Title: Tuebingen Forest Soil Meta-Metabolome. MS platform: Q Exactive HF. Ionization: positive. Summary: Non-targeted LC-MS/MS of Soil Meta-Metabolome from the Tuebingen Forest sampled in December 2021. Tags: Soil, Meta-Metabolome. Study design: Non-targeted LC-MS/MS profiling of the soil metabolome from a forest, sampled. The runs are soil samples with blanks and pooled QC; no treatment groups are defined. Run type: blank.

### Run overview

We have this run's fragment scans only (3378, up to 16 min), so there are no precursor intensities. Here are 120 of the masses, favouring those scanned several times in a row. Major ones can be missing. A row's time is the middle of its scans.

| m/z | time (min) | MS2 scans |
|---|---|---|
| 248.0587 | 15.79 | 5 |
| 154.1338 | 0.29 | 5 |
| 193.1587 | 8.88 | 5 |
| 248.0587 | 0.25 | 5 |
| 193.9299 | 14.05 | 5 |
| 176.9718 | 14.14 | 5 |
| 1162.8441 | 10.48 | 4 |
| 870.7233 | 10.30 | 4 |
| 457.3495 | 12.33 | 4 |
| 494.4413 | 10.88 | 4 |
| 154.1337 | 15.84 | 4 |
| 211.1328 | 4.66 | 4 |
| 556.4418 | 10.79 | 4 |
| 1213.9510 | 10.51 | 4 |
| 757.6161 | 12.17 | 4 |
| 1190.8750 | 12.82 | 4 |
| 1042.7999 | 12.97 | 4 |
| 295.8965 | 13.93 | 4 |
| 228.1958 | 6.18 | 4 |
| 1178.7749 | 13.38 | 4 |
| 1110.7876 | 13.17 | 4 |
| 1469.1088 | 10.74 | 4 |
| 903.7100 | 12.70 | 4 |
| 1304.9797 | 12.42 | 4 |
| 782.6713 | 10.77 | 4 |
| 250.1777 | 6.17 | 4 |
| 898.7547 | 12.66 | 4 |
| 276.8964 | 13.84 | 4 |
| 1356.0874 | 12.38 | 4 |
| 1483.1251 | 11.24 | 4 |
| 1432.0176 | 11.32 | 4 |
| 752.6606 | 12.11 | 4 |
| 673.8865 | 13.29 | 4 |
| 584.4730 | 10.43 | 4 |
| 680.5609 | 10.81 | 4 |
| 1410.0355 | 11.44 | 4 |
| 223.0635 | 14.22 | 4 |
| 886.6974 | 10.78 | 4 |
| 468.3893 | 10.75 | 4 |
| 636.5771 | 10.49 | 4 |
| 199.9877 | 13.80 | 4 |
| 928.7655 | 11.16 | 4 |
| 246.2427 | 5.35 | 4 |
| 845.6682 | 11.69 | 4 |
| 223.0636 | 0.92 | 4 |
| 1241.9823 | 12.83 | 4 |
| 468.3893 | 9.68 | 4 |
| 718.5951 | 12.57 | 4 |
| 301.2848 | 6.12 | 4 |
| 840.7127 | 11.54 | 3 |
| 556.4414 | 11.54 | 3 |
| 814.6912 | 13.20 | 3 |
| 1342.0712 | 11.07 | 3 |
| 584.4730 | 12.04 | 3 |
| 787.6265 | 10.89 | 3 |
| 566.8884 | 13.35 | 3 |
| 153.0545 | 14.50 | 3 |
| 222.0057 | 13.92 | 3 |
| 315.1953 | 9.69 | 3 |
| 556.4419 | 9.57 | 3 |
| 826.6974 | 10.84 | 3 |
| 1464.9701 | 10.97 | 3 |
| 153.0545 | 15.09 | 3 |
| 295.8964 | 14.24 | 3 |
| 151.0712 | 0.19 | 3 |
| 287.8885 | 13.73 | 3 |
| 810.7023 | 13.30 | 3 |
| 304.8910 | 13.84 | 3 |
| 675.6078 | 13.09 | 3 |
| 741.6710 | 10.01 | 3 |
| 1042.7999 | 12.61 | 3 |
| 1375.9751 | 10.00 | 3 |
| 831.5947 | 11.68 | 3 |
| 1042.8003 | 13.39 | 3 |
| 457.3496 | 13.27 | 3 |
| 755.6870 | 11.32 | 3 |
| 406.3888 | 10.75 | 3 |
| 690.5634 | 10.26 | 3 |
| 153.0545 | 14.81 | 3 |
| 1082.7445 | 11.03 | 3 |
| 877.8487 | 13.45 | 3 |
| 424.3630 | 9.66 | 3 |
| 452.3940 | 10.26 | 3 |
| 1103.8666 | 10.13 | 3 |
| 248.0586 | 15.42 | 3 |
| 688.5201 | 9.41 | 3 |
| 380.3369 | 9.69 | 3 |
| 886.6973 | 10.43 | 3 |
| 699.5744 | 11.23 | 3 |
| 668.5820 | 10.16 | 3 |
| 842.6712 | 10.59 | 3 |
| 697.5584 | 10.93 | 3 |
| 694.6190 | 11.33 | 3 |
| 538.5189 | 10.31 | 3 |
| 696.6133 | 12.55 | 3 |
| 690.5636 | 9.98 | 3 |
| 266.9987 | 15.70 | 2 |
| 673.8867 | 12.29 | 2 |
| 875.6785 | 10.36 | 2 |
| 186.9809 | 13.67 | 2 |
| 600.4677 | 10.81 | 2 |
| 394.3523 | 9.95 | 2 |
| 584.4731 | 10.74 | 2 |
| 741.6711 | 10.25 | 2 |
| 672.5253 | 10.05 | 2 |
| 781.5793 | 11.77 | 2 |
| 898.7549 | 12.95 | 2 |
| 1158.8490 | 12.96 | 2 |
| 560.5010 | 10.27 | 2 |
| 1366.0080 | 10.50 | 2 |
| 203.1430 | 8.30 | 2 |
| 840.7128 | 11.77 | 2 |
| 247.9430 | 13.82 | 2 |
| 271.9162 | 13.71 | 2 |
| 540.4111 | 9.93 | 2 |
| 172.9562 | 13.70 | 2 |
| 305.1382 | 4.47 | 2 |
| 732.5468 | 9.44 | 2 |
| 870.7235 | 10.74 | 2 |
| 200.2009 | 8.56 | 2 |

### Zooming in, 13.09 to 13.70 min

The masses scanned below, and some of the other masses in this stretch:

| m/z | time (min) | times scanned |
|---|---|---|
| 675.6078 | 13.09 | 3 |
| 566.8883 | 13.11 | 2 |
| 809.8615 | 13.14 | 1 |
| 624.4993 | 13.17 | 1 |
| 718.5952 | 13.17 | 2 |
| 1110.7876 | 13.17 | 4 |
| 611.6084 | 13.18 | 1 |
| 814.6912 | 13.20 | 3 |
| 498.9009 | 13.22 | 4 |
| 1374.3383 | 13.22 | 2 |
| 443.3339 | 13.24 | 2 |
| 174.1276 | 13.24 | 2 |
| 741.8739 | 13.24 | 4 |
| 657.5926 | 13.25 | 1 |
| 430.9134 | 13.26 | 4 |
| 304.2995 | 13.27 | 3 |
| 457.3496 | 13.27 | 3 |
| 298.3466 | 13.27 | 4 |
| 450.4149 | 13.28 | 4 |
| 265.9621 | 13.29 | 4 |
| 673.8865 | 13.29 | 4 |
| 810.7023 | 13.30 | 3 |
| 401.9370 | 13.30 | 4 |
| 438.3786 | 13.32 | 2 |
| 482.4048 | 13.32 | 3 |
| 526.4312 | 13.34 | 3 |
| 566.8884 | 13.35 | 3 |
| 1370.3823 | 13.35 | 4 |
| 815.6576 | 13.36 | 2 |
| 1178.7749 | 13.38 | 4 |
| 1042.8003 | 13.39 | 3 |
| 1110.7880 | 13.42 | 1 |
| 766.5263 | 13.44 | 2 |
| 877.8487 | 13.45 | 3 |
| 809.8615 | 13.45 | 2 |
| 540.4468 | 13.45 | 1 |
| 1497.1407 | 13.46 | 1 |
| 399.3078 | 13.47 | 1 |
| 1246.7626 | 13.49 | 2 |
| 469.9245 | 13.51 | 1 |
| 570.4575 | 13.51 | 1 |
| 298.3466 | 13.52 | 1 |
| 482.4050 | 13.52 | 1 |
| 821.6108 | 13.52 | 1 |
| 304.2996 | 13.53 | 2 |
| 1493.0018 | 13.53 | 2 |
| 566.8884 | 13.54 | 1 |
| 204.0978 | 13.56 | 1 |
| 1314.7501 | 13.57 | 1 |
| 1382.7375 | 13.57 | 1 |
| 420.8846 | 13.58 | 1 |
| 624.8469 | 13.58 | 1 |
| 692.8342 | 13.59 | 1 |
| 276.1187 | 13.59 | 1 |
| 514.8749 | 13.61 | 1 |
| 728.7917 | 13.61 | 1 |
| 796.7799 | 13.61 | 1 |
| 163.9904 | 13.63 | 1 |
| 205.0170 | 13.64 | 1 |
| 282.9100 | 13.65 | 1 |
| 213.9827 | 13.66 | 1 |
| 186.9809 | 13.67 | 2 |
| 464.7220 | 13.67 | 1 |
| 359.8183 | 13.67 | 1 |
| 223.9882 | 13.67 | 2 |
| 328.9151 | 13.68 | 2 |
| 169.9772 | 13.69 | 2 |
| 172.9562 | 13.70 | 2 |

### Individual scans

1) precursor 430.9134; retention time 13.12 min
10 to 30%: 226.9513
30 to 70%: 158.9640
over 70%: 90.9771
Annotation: Reads as salt cluster ion.

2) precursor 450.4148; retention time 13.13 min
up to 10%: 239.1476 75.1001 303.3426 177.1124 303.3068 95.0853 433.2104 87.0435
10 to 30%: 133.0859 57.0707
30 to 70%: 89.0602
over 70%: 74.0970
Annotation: Ion formula probably C25H56NO5+.

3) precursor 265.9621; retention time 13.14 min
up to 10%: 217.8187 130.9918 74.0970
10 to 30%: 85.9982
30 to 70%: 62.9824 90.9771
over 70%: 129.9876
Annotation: Reads as inorganic or metal-containing ion.

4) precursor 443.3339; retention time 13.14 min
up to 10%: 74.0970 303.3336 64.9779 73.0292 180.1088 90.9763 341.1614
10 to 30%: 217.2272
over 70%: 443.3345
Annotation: Ion formula C23H48NaO6+; adduct and structure open. This ion alone may not settle the call.

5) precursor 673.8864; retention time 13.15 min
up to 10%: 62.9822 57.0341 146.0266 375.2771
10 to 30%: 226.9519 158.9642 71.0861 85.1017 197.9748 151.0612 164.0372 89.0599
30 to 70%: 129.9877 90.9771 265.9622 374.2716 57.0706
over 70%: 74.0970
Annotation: Reads as inorganic or metal-containing ion. This scan alone may not settle the call.

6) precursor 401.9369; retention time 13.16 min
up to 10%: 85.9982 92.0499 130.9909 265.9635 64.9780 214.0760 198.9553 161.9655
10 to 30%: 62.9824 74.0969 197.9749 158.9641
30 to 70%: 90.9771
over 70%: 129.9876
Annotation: Reads as inorganic or metal-containing ion.

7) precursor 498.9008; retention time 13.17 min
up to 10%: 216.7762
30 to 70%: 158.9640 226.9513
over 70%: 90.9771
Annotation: Reads as salt cluster ion.

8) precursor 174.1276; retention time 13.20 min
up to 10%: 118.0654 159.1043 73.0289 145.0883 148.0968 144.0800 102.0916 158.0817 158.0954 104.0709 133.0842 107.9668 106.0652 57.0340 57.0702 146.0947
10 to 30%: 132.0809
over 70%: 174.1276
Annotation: C12H16N+; most likely C12H15N as [M+H]+. No structure assigned. This scan alone may not settle the call.
Ranked candidates for C12H15N [M+H]+: 39% 2,2,4-Trimethyl-1,2-dihydroquinoline, CC1=CC(C)(C)Nc2ccccc21; 3% 2,3,3a,4,5,6-hexahydro-1H-benzo[de]quinoline, c1cc2c3c(c1)NCCC3CCC2; 58% something else

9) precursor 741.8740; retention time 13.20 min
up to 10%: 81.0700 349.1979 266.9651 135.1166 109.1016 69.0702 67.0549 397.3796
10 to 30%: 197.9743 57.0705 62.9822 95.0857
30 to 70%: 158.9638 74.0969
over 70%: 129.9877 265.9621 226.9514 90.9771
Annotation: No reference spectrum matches. No confident formula. By mass alone: 109.1016 C8H13+, 95.0857 C7H11+, 81.0700 C6H9+, 74.0969 C4H12N+, 57.0705 C4H9+.

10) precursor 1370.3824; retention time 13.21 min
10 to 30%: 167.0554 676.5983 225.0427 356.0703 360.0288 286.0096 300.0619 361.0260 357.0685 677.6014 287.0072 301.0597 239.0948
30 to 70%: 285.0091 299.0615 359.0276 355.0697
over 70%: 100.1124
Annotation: Reads as siloxane background ion.

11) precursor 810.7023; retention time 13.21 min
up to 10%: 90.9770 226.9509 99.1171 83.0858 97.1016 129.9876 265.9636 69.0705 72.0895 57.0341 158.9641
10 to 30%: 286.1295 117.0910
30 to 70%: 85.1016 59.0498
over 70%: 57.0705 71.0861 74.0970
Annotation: Ion formula probably C45H96NO10+.

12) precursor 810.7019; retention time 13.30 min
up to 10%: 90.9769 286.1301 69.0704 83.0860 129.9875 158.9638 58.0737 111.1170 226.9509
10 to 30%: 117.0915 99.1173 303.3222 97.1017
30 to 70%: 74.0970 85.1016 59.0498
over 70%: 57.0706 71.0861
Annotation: Ion formula probably C45H96NO10+.

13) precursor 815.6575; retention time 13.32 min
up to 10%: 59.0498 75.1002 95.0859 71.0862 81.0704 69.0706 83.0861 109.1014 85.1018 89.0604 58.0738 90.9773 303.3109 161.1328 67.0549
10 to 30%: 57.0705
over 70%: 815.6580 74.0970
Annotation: Ion formula probably C45H92NaO10+. This ion alone may not settle the call.

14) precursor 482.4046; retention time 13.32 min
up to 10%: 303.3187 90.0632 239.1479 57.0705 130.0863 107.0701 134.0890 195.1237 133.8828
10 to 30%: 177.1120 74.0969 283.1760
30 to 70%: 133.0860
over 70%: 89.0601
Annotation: C25H56NO7+; most likely C25H52O7 as [M+NH4]+. No structure assigned.
Ranked candidates for C25H52O7 [M+NH4]+: 21% CCCCCCCCCCCCCOCCOCCOCCOCCOCCOCCO; 12% CCCCCCCCCCCC(C)OCCOCCOCCOCCOCCOCCO (in silico); 3% CC(C)CCCCCCCCCCOCCOCCOCCOCCOCCOCCO; 64% something else

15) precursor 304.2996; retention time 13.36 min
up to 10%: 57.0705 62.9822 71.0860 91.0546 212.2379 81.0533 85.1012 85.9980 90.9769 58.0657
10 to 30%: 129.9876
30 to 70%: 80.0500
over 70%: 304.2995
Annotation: Cetylpyridinium, CCCCCCCCCCCCCCCC[n+]1ccccc1 or a close isomer (C21H38N, [M]+).

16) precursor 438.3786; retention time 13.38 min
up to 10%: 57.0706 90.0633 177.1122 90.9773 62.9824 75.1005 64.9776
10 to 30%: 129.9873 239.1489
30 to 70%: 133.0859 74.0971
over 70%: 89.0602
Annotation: Ion formula C23H52NO6+; adduct and structure open. Class: Organooxygen compounds.

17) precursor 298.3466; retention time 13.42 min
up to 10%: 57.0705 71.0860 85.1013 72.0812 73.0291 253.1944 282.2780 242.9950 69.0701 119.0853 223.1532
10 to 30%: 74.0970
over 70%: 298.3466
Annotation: Ion formula C20H44N+; adduct and structure open.

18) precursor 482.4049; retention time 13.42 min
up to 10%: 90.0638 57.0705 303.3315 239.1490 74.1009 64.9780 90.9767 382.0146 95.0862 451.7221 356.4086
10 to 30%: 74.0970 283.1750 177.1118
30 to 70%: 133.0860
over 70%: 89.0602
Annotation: C25H56NO7+; most likely C25H52O7 as [M+NH4]+. No structure assigned.
Ranked candidates for C25H52O7 [M+NH4]+: 21% CCCCCCCCCCCCCOCCOCCOCCOCCOCCOCCO; 12% CCCCCCCCCCCC(C)OCCOCCOCCOCCOCCOCCO (in silico); 3% CC(C)CCCCCCCCCCOCCOCCOCCOCCOCCOCCO; 64% something else

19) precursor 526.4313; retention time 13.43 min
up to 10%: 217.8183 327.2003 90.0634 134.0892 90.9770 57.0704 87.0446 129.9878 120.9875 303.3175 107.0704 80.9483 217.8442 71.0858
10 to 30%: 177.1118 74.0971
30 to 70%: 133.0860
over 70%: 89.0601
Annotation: C27H60NO8+; most likely C27H56O8 as [M+NH4]+. No structure assigned.
Ranked candidates for C27H56O8 [M+NH4]+: 19% CCCCCCCCCCCCCOCCOCCOCCOCCOCCOCCOCCO; 10% CCCCCCCCCCCC(C)OCCOCCOCCOCCOCCOCCOCCO (in silico); 71% something else

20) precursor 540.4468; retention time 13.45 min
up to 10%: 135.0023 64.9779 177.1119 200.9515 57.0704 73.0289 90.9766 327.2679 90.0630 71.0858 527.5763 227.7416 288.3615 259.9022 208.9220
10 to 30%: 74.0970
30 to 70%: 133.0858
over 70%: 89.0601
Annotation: C28H62NO8+; most likely C28H58O8 as [M+NH4]+. No structure assigned.
Ranked candidates for C28H58O8 [M+NH4]+: 38% CCCCCCCCCCCCCCOCCOCCOCCOCCOCCOCCOCCO; 8% CCCCCCCCCCCCC(C)OCCOCCOCCOCCOCCOCCOCCO (in silico); 54% something else

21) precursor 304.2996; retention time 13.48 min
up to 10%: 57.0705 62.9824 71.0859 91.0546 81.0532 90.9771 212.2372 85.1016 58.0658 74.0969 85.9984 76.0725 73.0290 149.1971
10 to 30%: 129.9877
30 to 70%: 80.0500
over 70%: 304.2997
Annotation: Cetylpyridinium, CCCCCCCCCCCCCCCC[n+]1ccccc1 or a close isomer (C21H38N, [M]+).

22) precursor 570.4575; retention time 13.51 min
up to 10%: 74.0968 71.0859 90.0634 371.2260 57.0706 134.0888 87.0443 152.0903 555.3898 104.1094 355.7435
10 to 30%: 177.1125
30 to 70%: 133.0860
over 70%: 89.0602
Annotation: C29H64NO9+; most likely C29H60O9 as [M+NH4]+. No structure assigned.
Ranked candidates for C29H60O9 [M+NH4]+: 26% CCCCCCCCCCCC(C)OCCOCCOCCOCCOCCOCCOCCOCCO; 14% CCCCCCCCCCCCCOCCOCCOCCOCCOCCOCCOCCOCCO; 4% CCCCCCCCCCC(CC)OCCOCCOCCOCCOCCOCCOCCOCCO (in silico); 3% CCCCCCC(CCCCCC)OCCOCCOCCOCCOCCOCCOCCOCCO (in silico); 53% something else

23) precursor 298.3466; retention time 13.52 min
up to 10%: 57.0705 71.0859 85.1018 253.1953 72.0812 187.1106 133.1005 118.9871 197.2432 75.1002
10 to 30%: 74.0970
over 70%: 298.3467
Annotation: Ion formula C20H44N+; adduct and structure open.

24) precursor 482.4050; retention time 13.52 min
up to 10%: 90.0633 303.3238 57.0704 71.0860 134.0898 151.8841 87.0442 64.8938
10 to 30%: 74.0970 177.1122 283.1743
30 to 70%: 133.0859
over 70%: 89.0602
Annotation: C25H56NO7+; most likely C25H52O7 as [M+NH4]+. No structure assigned. Class: Organooxygen compounds.
Ranked candidates for C25H52O7 [M+NH4]+: 21% CCCCCCCCCCCCCOCCOCCOCCOCCOCCOCCO; 12% CCCCCCCCCCCC(C)OCCOCCOCCOCCOCCOCCO (in silico); 3% CC(C)CCCCCCCCCCOCCOCCOCCOCCOCCOCCO; 64% something else

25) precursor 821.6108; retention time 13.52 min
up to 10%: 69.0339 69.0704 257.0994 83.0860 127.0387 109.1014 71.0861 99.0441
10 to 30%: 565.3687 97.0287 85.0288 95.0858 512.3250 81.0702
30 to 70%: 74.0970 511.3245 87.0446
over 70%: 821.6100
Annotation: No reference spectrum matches. No confident formula. By mass alone: 97.0287 C5H5O2+, 95.0858 C7H11+, 87.0446 C4H7O2+, 85.0288 C4H5O2+, 74.0970 C4H12N+.

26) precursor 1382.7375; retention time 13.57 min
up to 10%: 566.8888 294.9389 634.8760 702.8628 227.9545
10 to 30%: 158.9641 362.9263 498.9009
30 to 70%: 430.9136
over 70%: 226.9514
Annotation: Reads as salt cluster ion.

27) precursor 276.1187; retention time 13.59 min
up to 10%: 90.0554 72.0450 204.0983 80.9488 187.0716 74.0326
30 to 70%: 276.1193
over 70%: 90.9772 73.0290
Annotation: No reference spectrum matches. No confident formula. By mass alone: 90.0554 C3H8NO2+, 73.0290 C3H5O2+, 72.0450 C3H6NO+.

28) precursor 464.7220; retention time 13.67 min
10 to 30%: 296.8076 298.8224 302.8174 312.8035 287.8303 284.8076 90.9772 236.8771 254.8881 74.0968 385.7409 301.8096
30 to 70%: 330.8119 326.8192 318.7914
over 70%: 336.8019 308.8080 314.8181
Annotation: Reads as inorganic or metal-containing ion.

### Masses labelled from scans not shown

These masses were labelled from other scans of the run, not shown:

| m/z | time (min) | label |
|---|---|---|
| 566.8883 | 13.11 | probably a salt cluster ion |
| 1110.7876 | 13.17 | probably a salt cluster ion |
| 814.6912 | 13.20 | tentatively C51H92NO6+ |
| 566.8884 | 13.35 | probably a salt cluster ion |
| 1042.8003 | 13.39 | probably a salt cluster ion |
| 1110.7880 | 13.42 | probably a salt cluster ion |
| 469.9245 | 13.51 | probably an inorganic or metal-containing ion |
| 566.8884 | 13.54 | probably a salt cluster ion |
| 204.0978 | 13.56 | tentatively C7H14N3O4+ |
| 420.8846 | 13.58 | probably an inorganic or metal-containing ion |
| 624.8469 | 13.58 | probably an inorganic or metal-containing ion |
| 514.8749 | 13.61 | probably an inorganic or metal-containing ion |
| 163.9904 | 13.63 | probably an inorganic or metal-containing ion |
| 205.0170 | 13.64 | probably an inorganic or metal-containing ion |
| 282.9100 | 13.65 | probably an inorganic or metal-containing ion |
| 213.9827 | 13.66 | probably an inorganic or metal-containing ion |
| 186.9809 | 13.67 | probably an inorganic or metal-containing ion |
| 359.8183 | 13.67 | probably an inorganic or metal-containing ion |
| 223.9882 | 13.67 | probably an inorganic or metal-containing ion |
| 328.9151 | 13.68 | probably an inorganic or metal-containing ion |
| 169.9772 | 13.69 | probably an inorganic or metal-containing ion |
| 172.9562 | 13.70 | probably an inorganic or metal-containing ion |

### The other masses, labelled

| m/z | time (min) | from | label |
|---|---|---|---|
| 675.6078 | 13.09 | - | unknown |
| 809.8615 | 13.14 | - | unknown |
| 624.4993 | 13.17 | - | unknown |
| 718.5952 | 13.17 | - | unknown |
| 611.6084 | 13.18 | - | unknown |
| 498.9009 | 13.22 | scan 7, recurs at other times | probably a salt cluster ion (perhaps background, or a peak's tail) |
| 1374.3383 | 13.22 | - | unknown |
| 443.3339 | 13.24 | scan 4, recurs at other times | probably C23H48NaO6+ (perhaps background, or a peak's tail) |
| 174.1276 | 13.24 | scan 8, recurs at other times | probably C12H15N [M+H]+ (perhaps background, or a peak's tail) |
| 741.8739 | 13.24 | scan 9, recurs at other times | unknown (perhaps background, or a peak's tail) |
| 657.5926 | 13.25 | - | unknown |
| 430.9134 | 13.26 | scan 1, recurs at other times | probably a salt cluster ion (perhaps background, or a peak's tail) |
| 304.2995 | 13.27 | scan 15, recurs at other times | Cetylpyridinium or an isomer, C21H38N [M]+, usually a lab contaminant (perhaps background, or a peak's tail) |
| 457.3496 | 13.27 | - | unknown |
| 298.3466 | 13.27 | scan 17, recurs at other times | C20H44N+ (perhaps background, or a peak's tail) |
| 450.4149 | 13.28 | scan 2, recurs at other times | tentatively C25H56NO5+ (perhaps background, or a peak's tail) |
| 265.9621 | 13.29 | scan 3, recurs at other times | probably an inorganic or metal-containing ion (perhaps background, or a peak's tail) |
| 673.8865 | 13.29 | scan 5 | probably an inorganic or metal-containing ion |
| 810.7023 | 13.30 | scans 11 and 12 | tentatively C45H96NO10+ |
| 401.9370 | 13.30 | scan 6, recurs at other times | probably an inorganic or metal-containing ion (perhaps background, or a peak's tail) |
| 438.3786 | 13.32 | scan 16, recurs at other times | C23H52NO6+ (perhaps background, or a peak's tail) |
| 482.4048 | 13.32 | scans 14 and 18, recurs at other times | probably C25H52O7 [M+NH4]+ (perhaps background, or a peak's tail) |
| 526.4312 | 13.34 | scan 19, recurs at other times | probably C27H56O8 [M+NH4]+ (perhaps background, or a peak's tail) |
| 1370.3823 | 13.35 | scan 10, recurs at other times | probably a siloxane background ion (perhaps background, or a peak's tail) |
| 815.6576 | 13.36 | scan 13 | tentatively C45H92NaO10+ |
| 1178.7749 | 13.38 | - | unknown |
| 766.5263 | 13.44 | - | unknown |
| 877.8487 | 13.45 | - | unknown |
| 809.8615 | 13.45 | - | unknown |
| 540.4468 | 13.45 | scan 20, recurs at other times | probably C28H58O8 [M+NH4]+ (perhaps background, or a peak's tail) |
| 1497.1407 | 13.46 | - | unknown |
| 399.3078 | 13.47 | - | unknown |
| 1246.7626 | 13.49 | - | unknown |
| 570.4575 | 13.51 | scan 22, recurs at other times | probably C29H60O9 [M+NH4]+ (perhaps background, or a peak's tail) |
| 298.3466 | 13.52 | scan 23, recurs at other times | C20H44N+ (perhaps background, or a peak's tail) |
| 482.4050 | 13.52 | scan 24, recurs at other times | probably C25H52O7 [M+NH4]+ (perhaps background, or a peak's tail) |
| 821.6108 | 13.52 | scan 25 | unknown |
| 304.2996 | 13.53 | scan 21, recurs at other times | Cetylpyridinium or an isomer, C21H38N [M]+, usually a lab contaminant (perhaps background, or a peak's tail) |
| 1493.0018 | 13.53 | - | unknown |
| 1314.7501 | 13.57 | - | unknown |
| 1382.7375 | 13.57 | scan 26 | probably a salt cluster ion |
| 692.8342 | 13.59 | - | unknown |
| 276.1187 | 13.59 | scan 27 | unknown |
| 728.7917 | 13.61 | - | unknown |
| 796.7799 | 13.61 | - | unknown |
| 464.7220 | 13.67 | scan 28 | probably an inorganic or metal-containing ion |